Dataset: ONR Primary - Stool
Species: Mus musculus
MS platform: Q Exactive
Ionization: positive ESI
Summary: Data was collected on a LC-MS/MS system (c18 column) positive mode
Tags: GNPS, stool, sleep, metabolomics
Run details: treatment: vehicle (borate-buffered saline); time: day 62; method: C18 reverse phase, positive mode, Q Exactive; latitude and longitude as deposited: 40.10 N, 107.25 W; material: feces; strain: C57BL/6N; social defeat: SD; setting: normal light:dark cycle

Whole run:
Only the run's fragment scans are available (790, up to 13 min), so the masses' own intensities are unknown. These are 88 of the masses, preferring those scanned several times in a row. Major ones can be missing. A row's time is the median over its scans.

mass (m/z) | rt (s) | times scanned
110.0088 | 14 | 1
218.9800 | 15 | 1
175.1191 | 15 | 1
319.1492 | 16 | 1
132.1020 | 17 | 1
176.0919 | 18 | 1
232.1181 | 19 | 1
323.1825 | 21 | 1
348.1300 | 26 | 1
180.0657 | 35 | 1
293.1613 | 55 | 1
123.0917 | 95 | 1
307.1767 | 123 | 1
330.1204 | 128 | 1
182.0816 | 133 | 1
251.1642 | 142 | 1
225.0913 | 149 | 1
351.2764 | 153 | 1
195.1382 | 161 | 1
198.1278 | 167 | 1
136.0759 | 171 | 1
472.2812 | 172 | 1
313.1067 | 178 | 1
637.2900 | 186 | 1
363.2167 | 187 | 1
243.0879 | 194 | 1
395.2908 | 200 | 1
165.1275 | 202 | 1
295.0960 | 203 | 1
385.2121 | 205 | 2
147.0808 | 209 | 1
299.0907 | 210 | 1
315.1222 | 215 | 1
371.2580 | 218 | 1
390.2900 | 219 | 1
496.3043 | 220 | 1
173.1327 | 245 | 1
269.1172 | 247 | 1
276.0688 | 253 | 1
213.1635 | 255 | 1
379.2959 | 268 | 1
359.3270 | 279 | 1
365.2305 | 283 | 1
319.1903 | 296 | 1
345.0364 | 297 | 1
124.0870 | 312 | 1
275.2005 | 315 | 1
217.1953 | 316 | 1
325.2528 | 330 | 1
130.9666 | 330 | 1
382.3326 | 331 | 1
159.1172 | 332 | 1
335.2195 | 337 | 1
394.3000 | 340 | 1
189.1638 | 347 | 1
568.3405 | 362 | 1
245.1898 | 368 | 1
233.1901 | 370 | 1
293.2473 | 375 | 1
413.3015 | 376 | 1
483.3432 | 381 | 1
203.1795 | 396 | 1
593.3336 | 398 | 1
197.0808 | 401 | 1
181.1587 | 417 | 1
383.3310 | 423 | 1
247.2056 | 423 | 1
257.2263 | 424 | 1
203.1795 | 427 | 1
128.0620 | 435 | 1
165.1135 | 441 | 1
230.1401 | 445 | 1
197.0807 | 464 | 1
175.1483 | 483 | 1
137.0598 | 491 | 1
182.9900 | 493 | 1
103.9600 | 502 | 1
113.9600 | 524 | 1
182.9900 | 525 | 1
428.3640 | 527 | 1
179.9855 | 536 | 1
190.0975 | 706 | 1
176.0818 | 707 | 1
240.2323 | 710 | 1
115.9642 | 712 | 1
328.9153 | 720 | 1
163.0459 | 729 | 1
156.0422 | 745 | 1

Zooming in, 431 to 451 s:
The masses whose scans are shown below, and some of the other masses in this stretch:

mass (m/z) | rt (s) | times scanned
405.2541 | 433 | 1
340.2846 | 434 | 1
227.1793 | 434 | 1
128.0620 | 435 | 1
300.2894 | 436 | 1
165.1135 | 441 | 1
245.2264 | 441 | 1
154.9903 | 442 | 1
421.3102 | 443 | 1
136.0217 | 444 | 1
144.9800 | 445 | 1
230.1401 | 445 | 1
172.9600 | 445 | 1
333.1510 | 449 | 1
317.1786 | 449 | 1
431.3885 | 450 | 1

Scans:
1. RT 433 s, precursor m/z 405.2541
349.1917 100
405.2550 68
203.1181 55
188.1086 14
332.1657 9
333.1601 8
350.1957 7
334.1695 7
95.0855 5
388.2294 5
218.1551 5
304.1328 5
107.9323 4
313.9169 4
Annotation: C26H33N2O2+; most likely C26H32N2O2 as [M+H]+. No structure assigned.
Peak assignments:
- 95.0855: C7H11+
- 203.1181: C12H15N2O+
- 218.1551: C14H20NO+ loss of C12H13NO
- 304.1328: C20H18NO2+ loss of C6H15N
- 332.1657: C22H22NO2+ loss of C4H11N
- 333.1601: C21H21N2O2+ loss of C5H12
- 349.1917: C22H25N2O2+ loss of C4H8
- 388.2294: C26H30NO2+ loss of NH3
- 405.2550: precursor

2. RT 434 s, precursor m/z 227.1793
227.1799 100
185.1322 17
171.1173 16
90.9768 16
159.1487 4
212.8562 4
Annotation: Best ion formula, uncertain: C17H23+.
Peak assignments:
- 171.1173: C13H15+ loss of C4H8
- 185.1322: C14H17+ loss of C3H6
- 227.1799: precursor

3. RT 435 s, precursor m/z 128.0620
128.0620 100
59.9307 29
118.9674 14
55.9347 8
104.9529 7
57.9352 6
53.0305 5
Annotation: Reads as inorganic or metal-containing ion. This scan alone may not settle the call.

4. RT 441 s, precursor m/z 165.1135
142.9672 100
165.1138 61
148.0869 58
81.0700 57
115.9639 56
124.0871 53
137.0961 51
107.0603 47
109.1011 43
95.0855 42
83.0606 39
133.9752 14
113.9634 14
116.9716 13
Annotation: Best ion formula, uncertain: C8H13N4+.
Peak assignments:
- 81.0700: C6H9+ loss of C2H4N4
- 83.0606: C4H7N2+ loss of C4H6N2
- 107.0603: C6H7N2+ loss of C2H6N2
- 124.0871: C6H10N3+ loss of C2H3N
- 148.0869: C8H10N3+ loss of NH3
- 165.1138: precursor

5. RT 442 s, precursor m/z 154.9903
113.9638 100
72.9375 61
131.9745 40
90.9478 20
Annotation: Reads as inorganic or metal-containing ion.

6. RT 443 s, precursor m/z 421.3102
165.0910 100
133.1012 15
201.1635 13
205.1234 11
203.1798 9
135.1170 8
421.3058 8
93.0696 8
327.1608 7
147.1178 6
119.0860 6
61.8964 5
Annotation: Best ion formula, uncertain: C29H41O2+. This scan alone may not settle the call.
Peak assignments:
- 93.0696: C7H9+
- 119.0860: C9H11+
- 133.1012: C10H13+
- 135.1170: C10H15+
- 147.1178: C11H15+
- 165.0910: C10H13O2+
- 201.1635: C15H21+
- 203.1798: C15H23+
- 205.1234: C13H17O2+
- 421.3058: precursor

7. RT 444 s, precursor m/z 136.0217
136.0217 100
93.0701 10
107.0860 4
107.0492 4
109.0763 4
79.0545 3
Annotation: Best ion formula, uncertain: C7H6NS+.

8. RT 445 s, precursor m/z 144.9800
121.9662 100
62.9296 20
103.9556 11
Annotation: Reads as inorganic or metal-containing ion. This scan alone may not settle the call.

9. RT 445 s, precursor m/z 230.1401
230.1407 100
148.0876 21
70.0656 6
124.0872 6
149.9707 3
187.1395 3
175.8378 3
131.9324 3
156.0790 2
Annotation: C12H16N5+; most likely C12H15N5 as [M+H]+. No structure assigned.
Peak assignments:
- 70.0656: C4H8N+ loss of C8H8N4
- 124.0872: C6H10N3+ loss of C6H6N2
- 148.0876: C8H10N3+ loss of C4H6N2
- 230.1407: precursor

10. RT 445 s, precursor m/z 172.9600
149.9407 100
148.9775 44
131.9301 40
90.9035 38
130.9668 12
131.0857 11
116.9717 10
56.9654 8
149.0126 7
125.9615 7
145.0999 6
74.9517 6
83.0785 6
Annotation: Reads as inorganic or metal-containing ion.

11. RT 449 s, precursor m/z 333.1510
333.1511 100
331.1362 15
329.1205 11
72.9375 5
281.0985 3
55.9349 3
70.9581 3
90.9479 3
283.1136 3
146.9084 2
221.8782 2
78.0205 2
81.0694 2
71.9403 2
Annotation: Likely iron adduct ion: FeC18H29O2+.

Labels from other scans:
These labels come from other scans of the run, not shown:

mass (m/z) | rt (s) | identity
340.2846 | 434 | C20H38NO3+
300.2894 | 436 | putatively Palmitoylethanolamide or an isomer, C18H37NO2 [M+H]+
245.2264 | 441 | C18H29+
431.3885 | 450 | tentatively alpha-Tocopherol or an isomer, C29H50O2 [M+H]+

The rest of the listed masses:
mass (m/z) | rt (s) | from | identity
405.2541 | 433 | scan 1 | probably C26H32N2O2 [M+H]+
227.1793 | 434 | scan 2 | tentatively C17H23+
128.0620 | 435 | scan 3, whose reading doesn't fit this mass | unlabelled
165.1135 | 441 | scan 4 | tentatively C8H13N4+
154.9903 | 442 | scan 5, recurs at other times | probably an inorganic or metal-containing ion (perhaps background, or a peak's tail)
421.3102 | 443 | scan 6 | tentatively C29H41O2+
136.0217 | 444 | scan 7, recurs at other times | tentatively C7H6NS+ (perhaps background, or a peak's tail)
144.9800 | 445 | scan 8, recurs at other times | probably an inorganic or metal-containing ion (perhaps background, or a peak's tail)
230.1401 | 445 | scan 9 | probably C12H15N5 [M+H]+
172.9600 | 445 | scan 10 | probably an inorganic or metal-containing ion
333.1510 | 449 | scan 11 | probably an iron adduct ion
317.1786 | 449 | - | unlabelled